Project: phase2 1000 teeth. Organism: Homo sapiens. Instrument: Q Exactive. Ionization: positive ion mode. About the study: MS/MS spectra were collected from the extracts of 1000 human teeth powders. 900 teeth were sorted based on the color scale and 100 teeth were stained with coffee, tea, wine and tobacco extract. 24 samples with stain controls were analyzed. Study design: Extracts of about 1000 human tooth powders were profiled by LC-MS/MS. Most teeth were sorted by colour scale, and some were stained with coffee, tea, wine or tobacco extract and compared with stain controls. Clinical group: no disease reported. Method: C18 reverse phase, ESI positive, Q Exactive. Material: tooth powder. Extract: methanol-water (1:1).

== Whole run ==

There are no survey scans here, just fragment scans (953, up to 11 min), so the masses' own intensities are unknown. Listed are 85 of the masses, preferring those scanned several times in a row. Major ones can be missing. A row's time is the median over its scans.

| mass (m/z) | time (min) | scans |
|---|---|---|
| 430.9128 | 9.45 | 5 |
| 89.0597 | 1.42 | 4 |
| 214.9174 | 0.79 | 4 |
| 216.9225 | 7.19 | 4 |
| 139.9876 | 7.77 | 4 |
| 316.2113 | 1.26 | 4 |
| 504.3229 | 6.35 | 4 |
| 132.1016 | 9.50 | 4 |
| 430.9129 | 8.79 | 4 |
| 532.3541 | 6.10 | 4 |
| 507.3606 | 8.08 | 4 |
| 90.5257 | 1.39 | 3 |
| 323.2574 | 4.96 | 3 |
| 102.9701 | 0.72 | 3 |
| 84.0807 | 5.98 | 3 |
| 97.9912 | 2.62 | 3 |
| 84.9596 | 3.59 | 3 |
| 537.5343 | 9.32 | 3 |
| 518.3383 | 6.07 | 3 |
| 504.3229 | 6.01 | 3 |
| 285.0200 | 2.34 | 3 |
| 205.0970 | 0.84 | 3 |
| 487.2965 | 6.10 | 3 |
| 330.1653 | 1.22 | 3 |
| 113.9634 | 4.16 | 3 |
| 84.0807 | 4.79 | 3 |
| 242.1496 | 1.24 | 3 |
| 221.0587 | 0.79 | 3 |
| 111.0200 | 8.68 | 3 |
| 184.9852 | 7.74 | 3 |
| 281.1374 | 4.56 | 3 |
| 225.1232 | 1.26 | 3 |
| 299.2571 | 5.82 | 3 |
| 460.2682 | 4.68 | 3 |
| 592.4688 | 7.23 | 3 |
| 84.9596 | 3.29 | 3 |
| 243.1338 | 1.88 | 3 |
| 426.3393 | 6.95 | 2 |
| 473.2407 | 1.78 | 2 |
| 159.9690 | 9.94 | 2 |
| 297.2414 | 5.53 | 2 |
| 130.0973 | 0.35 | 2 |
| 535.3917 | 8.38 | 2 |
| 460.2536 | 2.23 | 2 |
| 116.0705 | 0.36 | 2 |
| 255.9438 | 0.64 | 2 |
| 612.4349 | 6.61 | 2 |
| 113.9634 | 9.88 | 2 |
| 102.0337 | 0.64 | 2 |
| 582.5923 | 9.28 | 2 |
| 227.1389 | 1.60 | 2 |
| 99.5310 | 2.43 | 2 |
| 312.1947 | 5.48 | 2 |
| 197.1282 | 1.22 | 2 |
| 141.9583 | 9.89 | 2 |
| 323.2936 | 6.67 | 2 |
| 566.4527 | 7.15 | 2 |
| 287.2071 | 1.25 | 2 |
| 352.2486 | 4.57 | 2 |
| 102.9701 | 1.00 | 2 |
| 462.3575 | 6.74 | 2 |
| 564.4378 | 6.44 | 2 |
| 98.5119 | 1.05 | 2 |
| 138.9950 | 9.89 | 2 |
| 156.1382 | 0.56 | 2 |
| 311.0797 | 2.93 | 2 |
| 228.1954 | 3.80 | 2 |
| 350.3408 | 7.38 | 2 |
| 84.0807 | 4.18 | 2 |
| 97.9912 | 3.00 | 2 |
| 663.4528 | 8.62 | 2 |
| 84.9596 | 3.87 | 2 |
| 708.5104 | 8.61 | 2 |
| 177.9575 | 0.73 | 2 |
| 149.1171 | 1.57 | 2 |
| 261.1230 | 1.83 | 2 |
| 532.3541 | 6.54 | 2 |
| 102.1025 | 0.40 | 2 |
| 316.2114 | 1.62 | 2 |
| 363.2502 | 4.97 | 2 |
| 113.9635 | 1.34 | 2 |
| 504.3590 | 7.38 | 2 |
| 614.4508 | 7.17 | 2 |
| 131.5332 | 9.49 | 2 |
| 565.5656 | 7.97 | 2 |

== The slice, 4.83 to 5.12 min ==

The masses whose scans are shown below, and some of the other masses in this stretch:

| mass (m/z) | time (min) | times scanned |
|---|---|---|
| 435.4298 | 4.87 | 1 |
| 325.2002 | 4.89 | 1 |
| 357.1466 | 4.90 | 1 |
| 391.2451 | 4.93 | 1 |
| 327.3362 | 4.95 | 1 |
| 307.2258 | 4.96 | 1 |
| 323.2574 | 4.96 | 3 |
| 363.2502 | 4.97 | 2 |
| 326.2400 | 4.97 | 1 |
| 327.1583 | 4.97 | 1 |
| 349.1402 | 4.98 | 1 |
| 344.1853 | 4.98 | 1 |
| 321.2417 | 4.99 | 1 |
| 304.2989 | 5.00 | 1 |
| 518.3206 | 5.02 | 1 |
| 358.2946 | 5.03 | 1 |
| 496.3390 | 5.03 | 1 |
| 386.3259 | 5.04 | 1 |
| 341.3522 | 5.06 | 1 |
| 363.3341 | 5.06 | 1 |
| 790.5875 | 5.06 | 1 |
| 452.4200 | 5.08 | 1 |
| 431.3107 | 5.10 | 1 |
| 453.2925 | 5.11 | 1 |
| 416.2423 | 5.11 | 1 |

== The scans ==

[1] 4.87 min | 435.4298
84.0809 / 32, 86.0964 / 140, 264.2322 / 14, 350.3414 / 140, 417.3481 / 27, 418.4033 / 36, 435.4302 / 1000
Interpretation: Best ion formula, uncertain: C28H55N2O+.
Peaks:
- 435.4302: precursor
- 418.4033: C28H52NO+ (NH3 lost)
- 350.3414: C23H44NO+ (C5H11N lost)
- 264.2322: C17H30NO+
- 86.0964: C5H12N+
- 84.0809: C5H10N+

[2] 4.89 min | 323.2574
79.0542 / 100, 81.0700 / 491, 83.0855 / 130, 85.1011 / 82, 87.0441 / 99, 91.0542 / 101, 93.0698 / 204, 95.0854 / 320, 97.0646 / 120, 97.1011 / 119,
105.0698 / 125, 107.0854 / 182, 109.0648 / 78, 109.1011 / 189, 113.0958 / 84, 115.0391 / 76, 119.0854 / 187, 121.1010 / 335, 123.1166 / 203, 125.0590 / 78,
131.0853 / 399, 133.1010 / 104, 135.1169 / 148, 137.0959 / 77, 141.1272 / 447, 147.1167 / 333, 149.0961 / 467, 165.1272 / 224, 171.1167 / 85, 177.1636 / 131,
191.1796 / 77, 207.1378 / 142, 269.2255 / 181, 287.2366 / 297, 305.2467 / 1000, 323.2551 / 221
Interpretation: Ion formula C20H35O3+; adduct and structure open.
Peaks:
- 323.2551: precursor
- 305.2467: C20H33O2+ (H2O lost)
- 287.2366: C20H31O+ (2 H2O lost)
- 269.2255: C20H29+ (3 H2O lost)
- 207.1378: C13H19O2+
- 191.1796: C14H23+
- 177.1636: C13H21+
- 171.1167: C13H15+
- 165.1272: C11H17O+
- 149.0961: C10H13O+
- 147.1167: C11H15+
- 141.1272: C9H17O+
- 137.0959: C9H13O+
- 135.1169: C10H15+
- 133.1010: C10H13+
- 131.0853: C10H11+
- 125.0590: C7H9O2+
- 123.1166: C9H15+
- 121.1010: C9H13+
- 119.0854: C9H11+
- 115.0391: C5H7O3+
- 113.0958: C7H13O+
- 109.1011: C8H13+
- 109.0648: C7H9O+
- 107.0854: C8H11+
- 105.0698: C8H9+
- 97.1011: C7H13+
- 97.0646: C6H9O+
- 95.0854: C7H11+
- 93.0698: C7H9+
- 91.0542: C7H7+
- 87.0441: C4H7O2+
- 85.1011: C6H13+
- 83.0855: C6H11+
- 81.0700: C6H9+
- 79.0542: C6H7+

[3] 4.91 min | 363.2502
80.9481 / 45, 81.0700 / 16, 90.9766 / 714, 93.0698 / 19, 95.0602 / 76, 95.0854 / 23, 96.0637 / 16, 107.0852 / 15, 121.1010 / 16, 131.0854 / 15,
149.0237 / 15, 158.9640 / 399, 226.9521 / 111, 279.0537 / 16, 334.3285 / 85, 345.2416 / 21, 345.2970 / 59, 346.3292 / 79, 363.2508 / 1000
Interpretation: Ion formula C20H36NaO4+; adduct and structure open.

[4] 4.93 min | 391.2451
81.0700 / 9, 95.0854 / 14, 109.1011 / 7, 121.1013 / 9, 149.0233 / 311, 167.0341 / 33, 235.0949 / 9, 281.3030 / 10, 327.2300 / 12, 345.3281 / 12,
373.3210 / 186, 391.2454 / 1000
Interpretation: Best ion formula, uncertain: C21H36NaO5+.
Peaks:
- 391.2454: precursor
- 167.0341: C8H7O4+
- 149.0233: C8H5O3+
- 95.0854: C7H11+

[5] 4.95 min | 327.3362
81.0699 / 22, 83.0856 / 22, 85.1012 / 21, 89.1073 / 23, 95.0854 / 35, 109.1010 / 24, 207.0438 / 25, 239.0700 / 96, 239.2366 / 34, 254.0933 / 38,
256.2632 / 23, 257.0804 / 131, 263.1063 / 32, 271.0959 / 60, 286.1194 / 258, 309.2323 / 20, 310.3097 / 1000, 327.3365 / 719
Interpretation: C20H43N2O+; most likely C20H42N2O as [M+H]+. No structure assigned. Class: Fatty Acyls.
Peaks:
- 327.3365: precursor
- 310.3097: C20H40NO+ (NH3 lost)

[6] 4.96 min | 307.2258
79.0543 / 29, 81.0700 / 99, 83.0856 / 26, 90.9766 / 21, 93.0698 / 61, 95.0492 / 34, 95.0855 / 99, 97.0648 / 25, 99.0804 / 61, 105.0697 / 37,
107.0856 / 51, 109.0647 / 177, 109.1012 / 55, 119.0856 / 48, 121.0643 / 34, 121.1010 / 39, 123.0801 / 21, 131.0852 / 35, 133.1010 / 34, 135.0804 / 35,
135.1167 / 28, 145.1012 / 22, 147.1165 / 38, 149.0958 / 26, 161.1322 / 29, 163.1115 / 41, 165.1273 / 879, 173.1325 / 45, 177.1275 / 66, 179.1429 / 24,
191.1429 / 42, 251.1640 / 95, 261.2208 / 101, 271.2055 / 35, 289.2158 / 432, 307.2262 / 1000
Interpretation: Ion formula C19H31O3+; adduct and structure open.
Peaks:
- 307.2262: precursor
- 289.2158: C19H29O2+ (H2O lost)
- 271.2055: C19H27O+ (2 H2O lost)
- 261.2208: C18H29O+ (CH2O2 lost)
- 251.1640: C15H23O3+ (C4H8 lost)
- 191.1429: C13H19O+
- 177.1275: C12H17O+
- 173.1325: C13H17+
- 165.1273: C11H17O+
- 163.1115: C11H15O+
- 147.1165: C11H15+
- 121.1010: C9H13+
- 119.0856: C9H11+
- 109.1012: C8H13+
- 109.0647: C7H9O+
- 107.0856: C8H11+
- 105.0697: C8H9+
- 99.0804: C6H11O+
- 95.0855: C7H11+
- 93.0698: C7H9+
- 81.0700: C6H9+

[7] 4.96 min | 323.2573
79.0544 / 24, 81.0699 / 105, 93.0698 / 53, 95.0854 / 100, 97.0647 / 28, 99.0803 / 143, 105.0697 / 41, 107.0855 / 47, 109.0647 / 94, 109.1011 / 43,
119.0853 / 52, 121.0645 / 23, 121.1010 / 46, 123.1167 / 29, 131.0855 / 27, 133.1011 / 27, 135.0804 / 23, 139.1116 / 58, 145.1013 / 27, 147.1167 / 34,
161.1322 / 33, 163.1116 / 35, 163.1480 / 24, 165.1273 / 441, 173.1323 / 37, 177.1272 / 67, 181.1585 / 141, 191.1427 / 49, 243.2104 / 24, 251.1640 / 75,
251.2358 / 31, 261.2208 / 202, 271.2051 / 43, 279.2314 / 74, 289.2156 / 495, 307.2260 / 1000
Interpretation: C20H35O3+; most likely C20H34O3 as [M+H]+. No structure assigned.
Peaks:
- 307.2260: C19H31O3+ (CH4 lost)
- 289.2156: C19H29O2+
- 279.2314: C18H31O2+ (C2H4O lost)
- 271.2051: C19H27O+
- 261.2208: C18H29O+ (C2H6O2 lost)
- 251.1640: C15H23O3+ (C5H12 lost)
- 191.1427: C13H19O+
- 181.1585: C12H21O+
- 177.1272: C12H17O+
- 165.1273: C11H17O+
- 139.1116: C9H15O+
- 121.1010: C9H13+
- 119.0853: C9H11+
- 109.1011: C8H13+
- 109.0647: C7H9O+
- 107.0855: C8H11+
- 105.0697: C8H9+
- 99.0803: C6H11O+
- 95.0854: C7H11+
- 93.0698: C7H9+
- 81.0699: C6H9+

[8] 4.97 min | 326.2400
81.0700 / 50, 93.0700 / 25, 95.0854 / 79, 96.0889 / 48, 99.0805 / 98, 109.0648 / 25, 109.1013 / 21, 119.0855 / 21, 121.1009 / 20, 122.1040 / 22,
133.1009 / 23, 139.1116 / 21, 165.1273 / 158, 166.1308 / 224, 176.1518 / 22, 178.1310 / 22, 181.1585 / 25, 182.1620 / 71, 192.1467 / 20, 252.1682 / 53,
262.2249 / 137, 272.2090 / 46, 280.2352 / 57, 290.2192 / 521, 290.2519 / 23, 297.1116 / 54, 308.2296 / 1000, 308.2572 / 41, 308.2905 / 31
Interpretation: Best ion formula, uncertain: C19H33O4+. What was isolated is the M+1 isotope of that ion.

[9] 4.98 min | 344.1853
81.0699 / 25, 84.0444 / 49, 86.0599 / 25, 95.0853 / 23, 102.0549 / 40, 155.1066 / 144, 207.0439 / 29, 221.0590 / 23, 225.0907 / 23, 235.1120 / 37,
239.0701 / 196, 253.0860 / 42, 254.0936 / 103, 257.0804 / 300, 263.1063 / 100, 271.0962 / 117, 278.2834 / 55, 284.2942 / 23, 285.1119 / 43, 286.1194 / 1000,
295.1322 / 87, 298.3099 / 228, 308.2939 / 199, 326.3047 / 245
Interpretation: C20H26NO4+; most likely C20H22O4 as [M+NH4]+. No structure assigned.
Possible structures for C20H22O4 [M+NH4]+ (probability):
- Dehydrodieugenol, C=CCc1cc(OC)c(O)c(-c2cc(CC=C)cc(OC)c2O)c1 (49%)
- C=CCc1cc(OC)c(O)cc1-c1cc(O)c(OC)cc1CC=C (5%)
- C=CCc1cc(OC)c(O)c(-c2cc(CC=C)c(O)c(OC)c2)c1 (5%)
- C=CCc1cc(O)c(O)c(-c2cc(CC=C)cc(OC)c2OC)c1 (3%)
- C=CCc1cc(-c2cc(CC=C)c(O)c(OC)c2)cc(OC)c1O (3%)
- not listed (35%)
Peaks:
- 295.1322: C19H19O3+
- 286.1194: C17H18O4+•
- 285.1119: C17H17O4+ (C3H9N lost)
- 271.0962: C16H15O4+ (C4H11N lost)
- 263.1063: C18H15O2+
- 257.0804: C15H13O4+ (C5H13N lost)
- 254.0936: C16H14O3+•
- 155.1066: C9H15O2+

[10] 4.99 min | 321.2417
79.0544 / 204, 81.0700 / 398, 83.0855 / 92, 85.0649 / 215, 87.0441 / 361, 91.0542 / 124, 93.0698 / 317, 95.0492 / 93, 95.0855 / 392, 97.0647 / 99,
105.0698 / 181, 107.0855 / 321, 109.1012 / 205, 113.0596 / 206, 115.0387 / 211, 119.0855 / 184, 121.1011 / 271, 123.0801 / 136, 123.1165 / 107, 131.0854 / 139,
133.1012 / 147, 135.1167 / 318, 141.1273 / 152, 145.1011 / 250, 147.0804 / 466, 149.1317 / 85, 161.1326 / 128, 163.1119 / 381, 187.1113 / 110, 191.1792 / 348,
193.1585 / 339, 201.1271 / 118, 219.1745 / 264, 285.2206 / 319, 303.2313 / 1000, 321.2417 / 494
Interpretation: Ion formula C20H33O3+; adduct and structure open.
Peaks:
- 321.2417: precursor
- 303.2313: C20H31O2+ (H2O lost)
- 285.2206: C20H29O+ (2 H2O lost)
- 219.1745: C15H23O+
- 193.1585: C13H21O+
- 191.1792: C14H23+
- 163.1119: C11H15O+
- 161.1326: C12H17+
- 149.1317: C11H17+
- 147.0804: C10H11O+
- 145.1011: C11H13+
- 141.1273: C9H17O+
- 135.1167: C10H15+
- 133.1012: C10H13+
- 131.0854: C10H11+
- 123.1165: C9H15+
- 123.0801: C8H11O+
- 121.1011: C9H13+
- 119.0855: C9H11+
- 115.0387: C5H7O3+
- 113.0596: C6H9O2+
- 109.1012: C8H13+
- 107.0855: C8H11+
- 105.0698: C8H9+
- 97.0647: C6H9O+
- 95.0855: C7H11+
- 95.0492: C6H7O+
- 93.0698: C7H9+
- 91.0542: C7H7+
- 87.0441: C4H7O2+
- 85.0649: C5H9O+
- 83.0855: C6H11+
- 81.0700: C6H9+
- 79.0544: C6H7+

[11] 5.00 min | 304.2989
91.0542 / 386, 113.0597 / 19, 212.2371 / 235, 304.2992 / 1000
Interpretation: Benzododecinium, CCCCCCCCCCCC[N+](C)(C)Cc1ccccc1 or a close isomer (C21H38N, [M]+). Class: Benzene and substituted derivatives.
Peaks:
- 304.2992: precursor
- 212.2371: C14H30N+ (C7H8 lost)
- 91.0542: C7H7+

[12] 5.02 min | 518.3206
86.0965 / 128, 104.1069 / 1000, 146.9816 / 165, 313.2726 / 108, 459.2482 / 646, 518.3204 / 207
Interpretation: C24H50NO7P, seen as [M+Na]+: LPC 16:0. Belongs to lysophosphatidylcholine.
Peaks:
- 518.3204: precursor
- 459.2482: C21H41NaO7P+ (C3H9N lost)
- 313.2726: C19H37O3+
- 146.9816: C2H5NaO4P+
- 104.1069: C5H14NO+
- 86.0965: C5H12N+

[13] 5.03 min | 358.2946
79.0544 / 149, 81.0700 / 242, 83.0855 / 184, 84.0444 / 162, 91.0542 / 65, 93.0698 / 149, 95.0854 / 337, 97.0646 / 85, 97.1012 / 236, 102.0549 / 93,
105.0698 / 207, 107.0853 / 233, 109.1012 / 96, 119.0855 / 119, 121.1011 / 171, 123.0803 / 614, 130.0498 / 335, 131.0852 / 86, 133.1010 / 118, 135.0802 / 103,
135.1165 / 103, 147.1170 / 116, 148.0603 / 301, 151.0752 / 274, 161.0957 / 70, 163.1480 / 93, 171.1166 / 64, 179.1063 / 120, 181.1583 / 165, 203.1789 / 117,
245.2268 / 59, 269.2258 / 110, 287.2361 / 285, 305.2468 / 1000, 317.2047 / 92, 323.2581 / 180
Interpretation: Ion formula C20H40NO4+; adduct and structure open.
Peaks:
- 323.2581: C20H35O3+ (H2O + NH3 lost)
- 305.2468: C20H33O2+ (2 H2O + NH3 lost)
- 287.2361: C20H31O+
- 269.2258: C20H29+
- 245.2268: C18H29+
- 181.1583: C12H21O+
- 179.1063: C11H15O2+
- 171.1166: C13H15+
- 163.1480: C12H19+
- 161.0957: C11H13O+
- 151.0752: C9H11O2+
- 147.1170: C11H15+
- 135.1165: C10H15+
- 135.0802: C9H11O+
- 133.1010: C10H13+
- 131.0852: C10H11+
- 123.0803: C8H11O+
- 121.1011: C9H13+
- 119.0855: C9H11+
- 109.1012: C8H13+
- 107.0853: C8H11+
- 105.0698: C8H9+
- 97.1012: C7H13+
- 97.0646: C6H9O+
- 95.0854: C7H11+
- 93.0698: C7H9+
- 91.0542: C7H7+
- 83.0855: C6H11+
- 81.0700: C6H9+
- 79.0544: C6H7+

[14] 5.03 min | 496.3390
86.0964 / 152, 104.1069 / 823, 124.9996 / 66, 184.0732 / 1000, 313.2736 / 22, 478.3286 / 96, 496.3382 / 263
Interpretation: Comes out with scan 12, and together they fit one molecule, C24H50NO7P, as [M+Na]+ there and [M+H]+ here. lysophosphatidylcholine; LPC 16:0; C24H50NO7P; [M+H]+.
Peaks:
- 496.3382: precursor
- 478.3286: C24H49NO6P+ (H2O lost)
- 184.0732: C5H15NO4P+
- 124.9996: C2H6O4P+
- 104.1069: C5H14NO+
- 86.0964: C5H12N+

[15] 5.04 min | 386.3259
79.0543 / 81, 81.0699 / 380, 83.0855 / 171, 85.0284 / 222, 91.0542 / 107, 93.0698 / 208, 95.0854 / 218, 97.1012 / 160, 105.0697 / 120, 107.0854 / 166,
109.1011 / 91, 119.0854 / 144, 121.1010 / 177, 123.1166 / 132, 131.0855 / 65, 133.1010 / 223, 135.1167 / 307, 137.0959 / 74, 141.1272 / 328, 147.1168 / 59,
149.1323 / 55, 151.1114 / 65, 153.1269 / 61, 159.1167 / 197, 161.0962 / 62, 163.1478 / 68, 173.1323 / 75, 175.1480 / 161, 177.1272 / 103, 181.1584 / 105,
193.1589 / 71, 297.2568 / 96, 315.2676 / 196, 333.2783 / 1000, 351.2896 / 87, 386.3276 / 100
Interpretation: Best ion formula, uncertain: C22H44NO4+.
Peaks:
- 386.3276: precursor
- 351.2896: C22H39O3+ (H2O + NH3 lost)
- 333.2783: C22H37O2+ (2 H2O + NH3 lost)
- 315.2676: C22H35O+
- 297.2568: C22H33+
- 193.1589: C13H21O+
- 181.1584: C12H21O+
- 177.1272: C12H17O+
- 175.1480: C13H19+
- 173.1323: C13H17+
- 163.1478: C12H19+
- 161.0962: C11H13O+
- 159.1167: C12H15+
- 153.1269: C10H17O+
- 151.1114: C10H15O+
- 149.1323: C11H17+
- 147.1168: C11H15+
- 141.1272: C9H17O+
- 137.0959: C9H13O+
- 135.1167: C10H15+
- 133.1010: C10H13+
- 131.0855: C10H11+
- 123.1166: C9H15+
- 121.1010: C9H13+
- 119.0854: C9H11+
- 109.1011: C8H13+
- 107.0854: C8H11+
- 105.0697: C8H9+
- 97.1012: C7H13+
- 95.0854: C7H11+
- 93.0698: C7H9+
- 91.0542: C7H7+
- 85.0284: C4H5O2+
- 83.0855: C6H11+
- 81.0699: C6H9+
- 79.0543: C6H7+

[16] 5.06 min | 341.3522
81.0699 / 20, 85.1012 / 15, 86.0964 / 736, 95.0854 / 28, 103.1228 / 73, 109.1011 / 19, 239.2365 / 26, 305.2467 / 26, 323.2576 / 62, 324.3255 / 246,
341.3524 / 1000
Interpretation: C21H45N2O+; most likely C21H44N2O as [M+H]+. No structure assigned. Class: Fatty Acyls.
Possible structures for C21H44N2O [M+H]+ (probability):
- N-(5-aminopentyl)hexadecanamide, CCCCCCCCCCCCCCCC(=O)NCCCCCN (in silico) (11%)
- not listed (89%)
Peaks:
- 341.3524: precursor
- 324.3255: C21H42NO+ (NH3 lost)
- 103.1228: C5H15N2+
- 86.0964: C5H12N+

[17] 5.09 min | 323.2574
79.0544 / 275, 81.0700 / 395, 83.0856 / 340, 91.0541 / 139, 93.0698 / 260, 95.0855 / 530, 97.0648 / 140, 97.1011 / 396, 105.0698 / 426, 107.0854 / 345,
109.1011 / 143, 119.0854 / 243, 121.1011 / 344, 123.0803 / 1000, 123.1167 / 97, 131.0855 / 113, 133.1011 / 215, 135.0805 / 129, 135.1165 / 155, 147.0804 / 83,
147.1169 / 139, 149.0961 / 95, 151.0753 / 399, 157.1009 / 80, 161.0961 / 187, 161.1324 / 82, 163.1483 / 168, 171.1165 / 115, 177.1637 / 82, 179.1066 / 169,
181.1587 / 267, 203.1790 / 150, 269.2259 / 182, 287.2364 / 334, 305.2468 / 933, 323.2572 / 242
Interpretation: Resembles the [M+H-2H2O]+ spectrum of FA 18:2;O3 (m/z 293.2111); the precursor differs by +C2H6. That gives C20H35O3+. The formula is firmer than the structure.
Peaks:
- 323.2572: precursor
- 305.2468: C20H33O2+ (H2O lost)
- 287.2364: C20H31O+ (2 H2O lost)
- 269.2259: C20H29+ (3 H2O lost)
- 203.1790: C15H23+
- 181.1587: C12H21O+
- 177.1637: C13H21+
- 171.1165: C13H15+
- 163.1483: C12H19+
- 161.1324: C12H17+
- 149.0961: C10H13O+
- 147.1169: C11H15+
- 135.1165: C10H15+
- 135.0805: C9H11O+
- 133.1011: C10H13+
- 131.0855: C10H11+
- 123.1167: C9H15+
- 123.0803: C8H11O+
- 121.1011: C9H13+
- 119.0854: C9H11+
- 109.1011: C8H13+
- 107.0854: C8H11+
- 105.0698: C8H9+
- 97.1011: C7H13+
- 97.0648: C6H9O+
- 95.0855: C7H11+
- 93.0698: C7H9+
- 91.0541: C7H7+
- 83.0856: C6H11+
- 81.0700: C6H9+
- 79.0544: C6H7+

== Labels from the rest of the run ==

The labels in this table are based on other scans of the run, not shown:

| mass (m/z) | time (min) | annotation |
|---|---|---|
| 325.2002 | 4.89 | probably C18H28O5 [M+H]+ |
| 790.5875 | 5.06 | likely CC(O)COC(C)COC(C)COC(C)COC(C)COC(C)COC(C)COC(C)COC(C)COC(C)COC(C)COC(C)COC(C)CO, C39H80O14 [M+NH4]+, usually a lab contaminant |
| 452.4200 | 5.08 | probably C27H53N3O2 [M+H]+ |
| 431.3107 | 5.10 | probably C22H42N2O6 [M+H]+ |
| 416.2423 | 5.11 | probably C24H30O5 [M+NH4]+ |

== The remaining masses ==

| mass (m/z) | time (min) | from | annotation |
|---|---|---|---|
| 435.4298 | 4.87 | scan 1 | tentatively C28H55N2O+ |
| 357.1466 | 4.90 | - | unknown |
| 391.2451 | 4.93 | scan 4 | tentatively C21H36NaO5+ |
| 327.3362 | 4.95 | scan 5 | probably C20H42N2O [M+H]+ |
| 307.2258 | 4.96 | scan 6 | C19H31O3+ |
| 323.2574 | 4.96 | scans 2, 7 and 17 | probably C20H34O3 [M+H]+ |
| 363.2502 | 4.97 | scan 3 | probably C20H36NaO4+ |
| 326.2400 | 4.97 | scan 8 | perhaps an isotope peak of C19H33O4+ |
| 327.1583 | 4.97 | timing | probably [M+H]+ of the molecule that gives 344.1853 (C20H22O4) |
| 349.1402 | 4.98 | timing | probably [M+Na]+ of the molecule that gives 344.1853 (C20H22O4) |
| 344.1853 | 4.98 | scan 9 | probably C20H22O4 [M+NH4]+ |
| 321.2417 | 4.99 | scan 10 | C20H33O3+ |
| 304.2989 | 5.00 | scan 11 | Benzododecinium or an isomer, C21H38N [M]+, usually a lab contaminant |
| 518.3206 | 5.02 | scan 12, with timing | probably [M+Na]+ of the molecule that gives 496.3390 (LPC 16:0) |
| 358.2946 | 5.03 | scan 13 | C20H40NO4+ |
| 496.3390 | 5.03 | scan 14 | LPC 16:0, C24H50NO7P [M+H]+ |
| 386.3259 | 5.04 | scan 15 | tentatively C22H44NO4+ |
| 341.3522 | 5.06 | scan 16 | probably C21H44N2O [M+H]+ |
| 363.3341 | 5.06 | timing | probably [M+Na]+ of the molecule that gives 341.3522 (C21H44N2O) |
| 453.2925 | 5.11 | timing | probably [M+Na]+ of the molecule that gives 431.3107 (C22H42N2O6) |

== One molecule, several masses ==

- At 4.98 min, 3 masses probably come from one molecule, C20H22O4: 344.1853 [M+NH4]+, 327.1583 [M+H]+ and 349.1402 [M+Na]+.
- At 5.03 min, 2 masses probably come from one molecule, LPC 16:0 (C24H50NO7P): 496.3390 [M+H]+ and 518.3206 [M+Na]+.
- At 5.06 min, 2 masses probably come from one molecule, C21H44N2O: 341.3522 [M+H]+ and 363.3341 [M+Na]+.
- At 5.10 min, 2 masses probably come from one molecule, C22H42N2O6: 431.3107 [M+H]+ and 453.2925 [M+Na]+.